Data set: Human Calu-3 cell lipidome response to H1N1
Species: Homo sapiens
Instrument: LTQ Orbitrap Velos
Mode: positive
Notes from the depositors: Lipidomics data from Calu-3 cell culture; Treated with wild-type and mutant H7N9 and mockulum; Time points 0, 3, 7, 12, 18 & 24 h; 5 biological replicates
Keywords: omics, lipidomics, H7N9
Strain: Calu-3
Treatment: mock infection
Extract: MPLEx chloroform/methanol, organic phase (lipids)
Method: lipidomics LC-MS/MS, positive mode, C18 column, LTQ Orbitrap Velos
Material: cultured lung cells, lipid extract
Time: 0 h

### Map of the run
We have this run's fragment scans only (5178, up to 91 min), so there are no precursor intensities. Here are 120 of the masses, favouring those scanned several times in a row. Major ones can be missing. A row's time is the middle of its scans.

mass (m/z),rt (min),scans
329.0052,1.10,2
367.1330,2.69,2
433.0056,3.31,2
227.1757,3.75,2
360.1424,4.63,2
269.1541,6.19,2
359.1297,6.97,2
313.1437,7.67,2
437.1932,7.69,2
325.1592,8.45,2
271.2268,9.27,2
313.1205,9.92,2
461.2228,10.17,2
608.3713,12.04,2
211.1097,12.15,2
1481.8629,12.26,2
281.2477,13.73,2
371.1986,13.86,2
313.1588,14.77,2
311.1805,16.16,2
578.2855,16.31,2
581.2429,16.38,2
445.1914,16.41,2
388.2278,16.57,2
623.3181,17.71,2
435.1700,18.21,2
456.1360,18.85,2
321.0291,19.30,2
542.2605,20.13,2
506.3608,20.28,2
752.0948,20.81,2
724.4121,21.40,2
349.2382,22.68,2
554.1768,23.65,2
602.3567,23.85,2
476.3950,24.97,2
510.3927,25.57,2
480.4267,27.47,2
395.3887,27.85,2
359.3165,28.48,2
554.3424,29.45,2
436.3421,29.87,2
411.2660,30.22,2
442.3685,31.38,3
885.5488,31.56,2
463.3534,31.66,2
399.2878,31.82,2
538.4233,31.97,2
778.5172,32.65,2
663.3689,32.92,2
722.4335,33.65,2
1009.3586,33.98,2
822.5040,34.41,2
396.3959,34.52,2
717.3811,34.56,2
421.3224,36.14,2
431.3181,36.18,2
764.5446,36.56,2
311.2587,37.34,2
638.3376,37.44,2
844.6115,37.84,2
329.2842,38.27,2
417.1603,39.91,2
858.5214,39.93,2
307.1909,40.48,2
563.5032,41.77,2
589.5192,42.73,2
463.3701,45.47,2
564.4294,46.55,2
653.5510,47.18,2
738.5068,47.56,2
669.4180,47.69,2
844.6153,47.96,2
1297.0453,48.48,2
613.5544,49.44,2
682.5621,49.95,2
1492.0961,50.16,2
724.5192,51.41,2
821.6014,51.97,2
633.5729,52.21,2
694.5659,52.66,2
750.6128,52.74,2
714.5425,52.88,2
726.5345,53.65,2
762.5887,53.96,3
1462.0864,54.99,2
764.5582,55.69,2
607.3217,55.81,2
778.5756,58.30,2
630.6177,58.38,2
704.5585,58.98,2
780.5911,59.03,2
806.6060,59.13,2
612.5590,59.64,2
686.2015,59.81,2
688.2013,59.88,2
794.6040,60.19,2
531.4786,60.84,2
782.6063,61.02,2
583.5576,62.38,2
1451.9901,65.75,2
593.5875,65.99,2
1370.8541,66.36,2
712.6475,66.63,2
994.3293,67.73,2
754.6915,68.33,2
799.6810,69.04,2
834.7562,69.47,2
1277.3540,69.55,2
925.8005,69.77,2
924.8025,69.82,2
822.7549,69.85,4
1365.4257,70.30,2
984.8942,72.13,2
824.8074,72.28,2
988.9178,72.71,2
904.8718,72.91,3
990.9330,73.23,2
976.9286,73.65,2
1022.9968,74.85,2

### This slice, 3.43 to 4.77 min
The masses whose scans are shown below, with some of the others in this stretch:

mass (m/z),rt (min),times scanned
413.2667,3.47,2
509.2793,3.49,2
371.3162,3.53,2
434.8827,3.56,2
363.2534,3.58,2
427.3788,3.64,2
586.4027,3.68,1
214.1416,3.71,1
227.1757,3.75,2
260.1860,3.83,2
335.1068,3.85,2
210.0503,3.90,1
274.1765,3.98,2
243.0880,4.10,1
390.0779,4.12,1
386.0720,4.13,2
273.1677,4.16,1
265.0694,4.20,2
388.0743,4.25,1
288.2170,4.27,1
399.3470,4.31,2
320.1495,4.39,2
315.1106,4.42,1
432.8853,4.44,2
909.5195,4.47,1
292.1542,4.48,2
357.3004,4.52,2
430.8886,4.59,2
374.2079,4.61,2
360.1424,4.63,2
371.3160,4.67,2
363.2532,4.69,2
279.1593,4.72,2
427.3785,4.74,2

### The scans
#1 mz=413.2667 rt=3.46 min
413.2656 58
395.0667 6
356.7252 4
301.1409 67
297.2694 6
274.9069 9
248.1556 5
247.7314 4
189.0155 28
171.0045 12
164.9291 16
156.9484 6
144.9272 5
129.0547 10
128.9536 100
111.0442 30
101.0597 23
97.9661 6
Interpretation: Composition C24H38NaO4+; not identified further. Likely class: Benzene and substituted derivatives.
Assigned peaks:
  m/z 101.0597 C5H9O2+
  m/z 111.0442 C6H7O2+
  m/z 129.0547 C6H9O3+
  m/z 189.0155 C8H6NaO4+
  m/z 301.1409 C16H22NaO4+
  m/z 413.2656 C24H38NaO4+ precursor

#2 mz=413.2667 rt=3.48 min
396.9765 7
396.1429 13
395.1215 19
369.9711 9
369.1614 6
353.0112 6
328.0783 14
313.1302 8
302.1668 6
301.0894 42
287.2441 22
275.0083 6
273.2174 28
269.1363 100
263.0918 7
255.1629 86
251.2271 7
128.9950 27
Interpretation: Composition C24H38NaO4+; not identified further. A better scan would help confirm this.

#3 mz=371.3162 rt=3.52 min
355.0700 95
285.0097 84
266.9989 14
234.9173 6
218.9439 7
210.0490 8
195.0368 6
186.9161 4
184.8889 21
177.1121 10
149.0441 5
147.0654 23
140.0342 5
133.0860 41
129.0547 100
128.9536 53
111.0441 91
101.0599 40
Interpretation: [M+H]+ of C22H42O4; best candidate, uncertain: Di(2-ethylhexyl) adipate, CCCCC(CC)COC(=O)CCCCC(=O)OCC(CC)CCCC. Likely class: Fatty Acyls. A better scan would help confirm this.
Assigned peaks:
  m/z 101.0599 C5H9O2+
  m/z 111.0441 C6H7O2+
  m/z 129.0547 C6H9O3+
  m/z 147.0654 C6H11O4+
Structure candidates for C22H42O4 [M+H]+, most likely first:
  Di(2-ethylhexyl) adipate, CCCCC(CC)COC(=O)CCCCC(=O)OCC(CC)CCCC: 0.65
  Dioctyl adipate, CCCCCCCCOC(=O)CCCCC(=O)OCCCCCCCC: 0.09
  none of these: 0.26

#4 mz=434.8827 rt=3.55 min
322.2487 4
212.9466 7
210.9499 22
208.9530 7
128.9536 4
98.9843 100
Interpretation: Likely inorganic or metal-containing ion.

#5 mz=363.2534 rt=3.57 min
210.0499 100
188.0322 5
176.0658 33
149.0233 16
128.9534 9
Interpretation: Tentative composition C22H35O4+. Some main peaks are unassigned, so the spectrum may be mixed.

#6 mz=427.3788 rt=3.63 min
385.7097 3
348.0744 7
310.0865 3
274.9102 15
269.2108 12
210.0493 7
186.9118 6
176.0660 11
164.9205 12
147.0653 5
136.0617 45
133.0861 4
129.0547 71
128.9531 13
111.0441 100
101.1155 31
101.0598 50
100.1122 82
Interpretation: By mass alone: 147.0653 C6H11O4+, 136.0617 C5H6N5+, 129.0547 C6H9O3+, 111.0441 C6H7O2+, 101.0598 C5H9O2+, 100.1122 C6H14N+. No formula scored well. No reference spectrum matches.

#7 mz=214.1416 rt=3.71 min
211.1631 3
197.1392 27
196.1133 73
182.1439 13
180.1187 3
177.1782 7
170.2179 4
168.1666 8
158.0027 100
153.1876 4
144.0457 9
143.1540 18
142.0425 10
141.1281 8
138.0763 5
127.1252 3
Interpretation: No formula scored well. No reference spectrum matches.

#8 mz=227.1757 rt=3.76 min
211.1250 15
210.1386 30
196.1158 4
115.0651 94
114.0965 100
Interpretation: Composition C12H23N2O2+; not identified further. A better scan would help confirm this. Some main peaks are unassigned, so the spectrum may be mixed.

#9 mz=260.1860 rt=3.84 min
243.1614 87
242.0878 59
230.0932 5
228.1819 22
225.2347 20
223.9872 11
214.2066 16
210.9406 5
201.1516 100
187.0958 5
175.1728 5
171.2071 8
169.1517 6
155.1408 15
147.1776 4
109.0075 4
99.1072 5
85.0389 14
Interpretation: Tentative composition C13H26NO4+. Some main peaks are unassigned, so the spectrum may be mixed.

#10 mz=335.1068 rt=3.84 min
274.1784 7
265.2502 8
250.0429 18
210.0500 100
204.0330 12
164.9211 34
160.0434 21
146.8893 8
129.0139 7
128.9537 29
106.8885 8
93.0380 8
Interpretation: [M+H]+ of C16H18N2O4S; probably Penicillin G, CC1(C)SC2C(NC(=O)Cc3ccccc3)C(=O)N2C1C(=O)O or a near isomer. A better scan would help confirm this.
Assigned peaks:
  m/z 160.0434 C6H10NO2S+
  m/z 204.0330 C7H10NO4S+
  m/z 210.0500 C14H10S+•

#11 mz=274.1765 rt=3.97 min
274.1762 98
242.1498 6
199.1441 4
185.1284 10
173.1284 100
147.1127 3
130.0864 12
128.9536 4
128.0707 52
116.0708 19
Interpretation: Tentative composition C12H24N3O4+.
Assigned peaks:
  m/z 116.0708 C5H10NO2+
  m/z 128.0707 C6H10NO2+
  m/z 130.0864 C6H12NO2+
  m/z 173.1284 C8H17N2O2+
  m/z 185.1284 C9H17N2O2+ (C3H7NO2 lost)
  m/z 242.1498 C11H20N3O3+ (CH4O lost)
  m/z 274.1762 C12H24N3O4+ precursor

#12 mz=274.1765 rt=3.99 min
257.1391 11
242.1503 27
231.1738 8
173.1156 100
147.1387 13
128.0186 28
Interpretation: Tentative composition C12H24N3O4+. A better scan would help confirm this.
Assigned peaks:
  m/z 147.1387 C8H19O2+
  m/z 242.1503 C11H20N3O3+ (CH4O lost)

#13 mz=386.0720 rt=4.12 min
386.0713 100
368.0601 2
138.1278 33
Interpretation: By mass alone: 138.1278 C9H16N+. Tentative formulas, best first: C15H16NO11+ 0.90. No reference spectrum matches.

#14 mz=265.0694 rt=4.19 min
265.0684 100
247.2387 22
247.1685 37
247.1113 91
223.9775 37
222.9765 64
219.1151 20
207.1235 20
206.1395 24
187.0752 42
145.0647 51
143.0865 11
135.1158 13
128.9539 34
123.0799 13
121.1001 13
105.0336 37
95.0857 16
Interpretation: By mass alone: 95.0857 C7H11+. No formula scored well. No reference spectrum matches.

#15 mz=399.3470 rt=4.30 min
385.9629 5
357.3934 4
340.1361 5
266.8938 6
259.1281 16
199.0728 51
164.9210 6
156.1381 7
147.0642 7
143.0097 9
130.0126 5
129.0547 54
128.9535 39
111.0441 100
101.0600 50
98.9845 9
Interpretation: Ion C24H47O4+, likely [M+H]+ of C24H46O4; structure open. Likely class: Fatty Acyls.
Assigned peaks:
  m/z 101.0600 C5H9O2+
  m/z 111.0441 C6H7O2+
  m/z 129.0547 C6H9O3+
Structure candidates for C24H46O4 [M+H]+, most likely first:
  bis(7-methyloctyl) hexanedioate, CC(C)CCCCCCOC(=O)CCCCC(=O)OCCCCCCC(C)C: 0.13
  bis(3,5,5-trimethylhexyl) hexanedioate, CC(CCOC(=O)CCCCC(=O)OCCC(C)CC(C)(C)C)CC(C)(C)C: 0.05
  dinonyl hexanedioate, CCCCCCCCCOC(=O)CCCCC(=O)OCCCCCCCCC: 0.04
  none of these: 0.78

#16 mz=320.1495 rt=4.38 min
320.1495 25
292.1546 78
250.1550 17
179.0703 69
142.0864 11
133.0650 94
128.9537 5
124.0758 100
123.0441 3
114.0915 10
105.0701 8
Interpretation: Composition C17H22NO5+; not identified further.
Assigned peaks:
  m/z 105.0701 C8H9+
  m/z 114.0915 C6H12NO+
  m/z 124.0758 C7H10NO+
  m/z 133.0650 C9H9O+
  m/z 142.0864 C7H12NO2+
  m/z 179.0703 C10H11O3+
  m/z 292.1546 C16H22NO4+ (CO lost)
  m/z 320.1495 C17H22NO5+ precursor

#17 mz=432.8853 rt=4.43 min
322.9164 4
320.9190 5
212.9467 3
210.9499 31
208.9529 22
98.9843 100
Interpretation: Likely inorganic or metal-containing ion.

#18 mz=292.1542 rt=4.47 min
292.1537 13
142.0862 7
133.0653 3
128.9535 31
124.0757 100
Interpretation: Tentative composition C16H22NO4+.
Assigned peaks:
  m/z 124.0757 C7H10NO+
  m/z 142.0862 C7H12NO2+
  m/z 292.1537 C16H22NO4+ precursor

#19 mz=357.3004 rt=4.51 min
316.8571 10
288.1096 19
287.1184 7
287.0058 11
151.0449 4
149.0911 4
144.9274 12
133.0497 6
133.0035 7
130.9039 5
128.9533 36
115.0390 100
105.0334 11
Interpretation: Ion C21H41O4+, likely [M+H]+ of C21H40O4; structure open. Likely class: Fatty Acyls.
Assigned peaks:
  m/z 105.0334 C7H5O+
  m/z 115.0390 C5H7O3+
  m/z 133.0497 C5H9O4+

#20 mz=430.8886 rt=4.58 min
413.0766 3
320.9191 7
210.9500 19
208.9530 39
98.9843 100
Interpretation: Likely inorganic or metal-containing ion.

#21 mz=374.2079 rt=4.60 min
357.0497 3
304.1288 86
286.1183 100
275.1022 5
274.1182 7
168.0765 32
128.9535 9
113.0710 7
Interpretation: Formula C20H27N3O4 ([M+H]+), rings plus double bonds: 9. No structure assigned.
Assigned peaks:
  m/z 113.0710 C5H9N2O+
  m/z 168.0765 C7H10N3O2+
  m/z 274.1182 C14H16N3O3+
  m/z 275.1022 C14H15N2O4+ (C6H13N lost)
  m/z 286.1183 C15H16N3O3+ (C5H12O lost)
  m/z 304.1288 C15H18N3O4+ (C5H10 lost)

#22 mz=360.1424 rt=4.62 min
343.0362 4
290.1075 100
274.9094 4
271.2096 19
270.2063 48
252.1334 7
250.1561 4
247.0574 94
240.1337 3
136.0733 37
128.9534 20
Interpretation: Ion C17H23NNaO6+, likely [M+Na]+ of C17H23NO6; structure open.

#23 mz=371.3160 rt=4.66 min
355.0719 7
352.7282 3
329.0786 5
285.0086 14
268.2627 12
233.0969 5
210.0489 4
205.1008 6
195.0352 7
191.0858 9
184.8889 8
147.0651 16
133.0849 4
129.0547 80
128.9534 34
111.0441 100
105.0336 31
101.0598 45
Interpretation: Ion C22H43O4+, likely [M+H]+ of C22H42O4; structure open. Likely class: Fatty Acyls.
Assigned peaks:
  m/z 101.0598 C5H9O2+
  m/z 105.0336 C7H5O+
  m/z 111.0441 C6H7O2+
  m/z 129.0547 C6H9O3+
  m/z 147.0651 C6H11O4+

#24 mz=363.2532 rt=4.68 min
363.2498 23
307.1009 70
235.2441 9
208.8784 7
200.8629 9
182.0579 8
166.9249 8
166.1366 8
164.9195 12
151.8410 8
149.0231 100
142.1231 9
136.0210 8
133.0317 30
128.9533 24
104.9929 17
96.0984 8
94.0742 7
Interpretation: Tentative composition C22H35O4+.

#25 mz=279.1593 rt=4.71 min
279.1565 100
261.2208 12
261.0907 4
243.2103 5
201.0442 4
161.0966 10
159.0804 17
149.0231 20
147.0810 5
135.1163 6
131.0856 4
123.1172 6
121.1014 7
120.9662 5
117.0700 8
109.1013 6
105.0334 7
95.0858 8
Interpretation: Ion C16H23O4+, likely [M+H]+ of C16H22O4; structure open.
Assigned peaks:
  m/z 95.0858 C7H11+
  m/z 105.0334 C7H5O+
  m/z 109.1013 C8H13+
  m/z 117.0700 C9H9+
  m/z 121.1014 C9H13+
  m/z 123.1172 C9H15+
  m/z 131.0856 C10H11+
  m/z 135.1163 C10H15+
  m/z 147.0810 C10H11O+
  m/z 149.0231 C8H5O3+
  m/z 159.0804 C11H11O+
  m/z 161.0966 C11H13O+
  m/z 279.1565 C16H23O4+ precursor

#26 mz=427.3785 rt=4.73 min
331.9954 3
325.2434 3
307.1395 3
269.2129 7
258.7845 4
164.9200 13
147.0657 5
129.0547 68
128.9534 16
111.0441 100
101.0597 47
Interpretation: Ion C26H51O4+, likely [M+H]+ of C26H50O4; structure open. Likely class: Fatty Acyls.
Assigned peaks:
  m/z 101.0597 C5H9O2+
  m/z 111.0441 C6H7O2+
  m/z 129.0547 C6H9O3+
  m/z 147.0657 C6H11O4+
Structure candidates for C26H50O4 [M+H]+, most likely first:
  bis(8-methylnonyl) hexanedioate, CC(C)CCCCCCCOC(=O)CCCCC(=O)OCCCCCCCC(C)C: 0.21
  didecyl hexanedioate, CCCCCCCCCCOC(=O)CCCCC(=O)OCCCCCCCCCC: 0.08
  bis(5-methyl-2-propan-2-ylhexyl) hexanedioate, CC(C)CCC(COC(=O)CCCCC(=O)OCC(CCC(C)C)C(C)C)C(C)C: 0.03
  none of these: 0.68

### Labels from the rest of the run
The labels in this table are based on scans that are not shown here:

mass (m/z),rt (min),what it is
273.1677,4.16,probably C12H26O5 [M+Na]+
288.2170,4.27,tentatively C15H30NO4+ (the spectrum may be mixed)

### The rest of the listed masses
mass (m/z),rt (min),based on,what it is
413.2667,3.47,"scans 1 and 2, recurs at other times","C24H38NaO4+ (perhaps background, or a peak's tail)"
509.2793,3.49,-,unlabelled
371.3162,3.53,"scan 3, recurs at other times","tentatively Di(2-ethylhexyl) adipate, C22H42O4 [M+H]+, usually a lab contaminant (perhaps background, or a peak's tail)"
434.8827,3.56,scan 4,probably an inorganic or metal-containing ion
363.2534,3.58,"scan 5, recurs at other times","tentatively C22H35O4+ (the spectrum may be mixed) (perhaps background, or a peak's tail)"
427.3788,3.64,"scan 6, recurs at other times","unlabelled (perhaps background, or a peak's tail)"
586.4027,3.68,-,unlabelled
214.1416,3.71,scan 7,unlabelled
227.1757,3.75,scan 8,probably C12H23N2O2+ (the spectrum may be mixed)
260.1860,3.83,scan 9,tentatively C13H26NO4+ (the spectrum may be mixed)
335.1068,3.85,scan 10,"likely Penicillin G or an isomer, C16H18N2O4S [M+H]+"
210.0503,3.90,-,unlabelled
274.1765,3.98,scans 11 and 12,tentatively C12H24N3O4+
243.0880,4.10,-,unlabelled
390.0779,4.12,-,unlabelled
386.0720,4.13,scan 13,unlabelled
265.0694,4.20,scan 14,unlabelled
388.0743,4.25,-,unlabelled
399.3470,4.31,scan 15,probably C24H46O4 [M+H]+
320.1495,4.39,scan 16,C17H22NO5+
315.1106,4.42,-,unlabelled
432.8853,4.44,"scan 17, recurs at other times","probably an inorganic or metal-containing ion (perhaps background, or a peak's tail)"
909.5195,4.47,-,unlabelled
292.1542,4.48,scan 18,tentatively C16H22NO4+
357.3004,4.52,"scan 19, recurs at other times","probably C21H40O4 [M+H]+ (perhaps background, or a peak's tail)"
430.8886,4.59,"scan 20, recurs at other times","probably an inorganic or metal-containing ion (perhaps background, or a peak's tail)"
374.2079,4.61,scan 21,probably C20H27N3O4 [M+H]+
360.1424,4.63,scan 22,probably C17H23NO6 [M+Na]+
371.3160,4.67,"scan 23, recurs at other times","probably C22H42O4 [M+H]+ (perhaps background, or a peak's tail)"
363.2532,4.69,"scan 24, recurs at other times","tentatively C22H35O4+ (perhaps background, or a peak's tail)"
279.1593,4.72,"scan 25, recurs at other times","probably C16H22O4 [M+H]+ (perhaps background, or a peak's tail)"
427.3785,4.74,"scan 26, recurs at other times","probably C26H50O4 [M+H]+ (perhaps background, or a peak's tail)"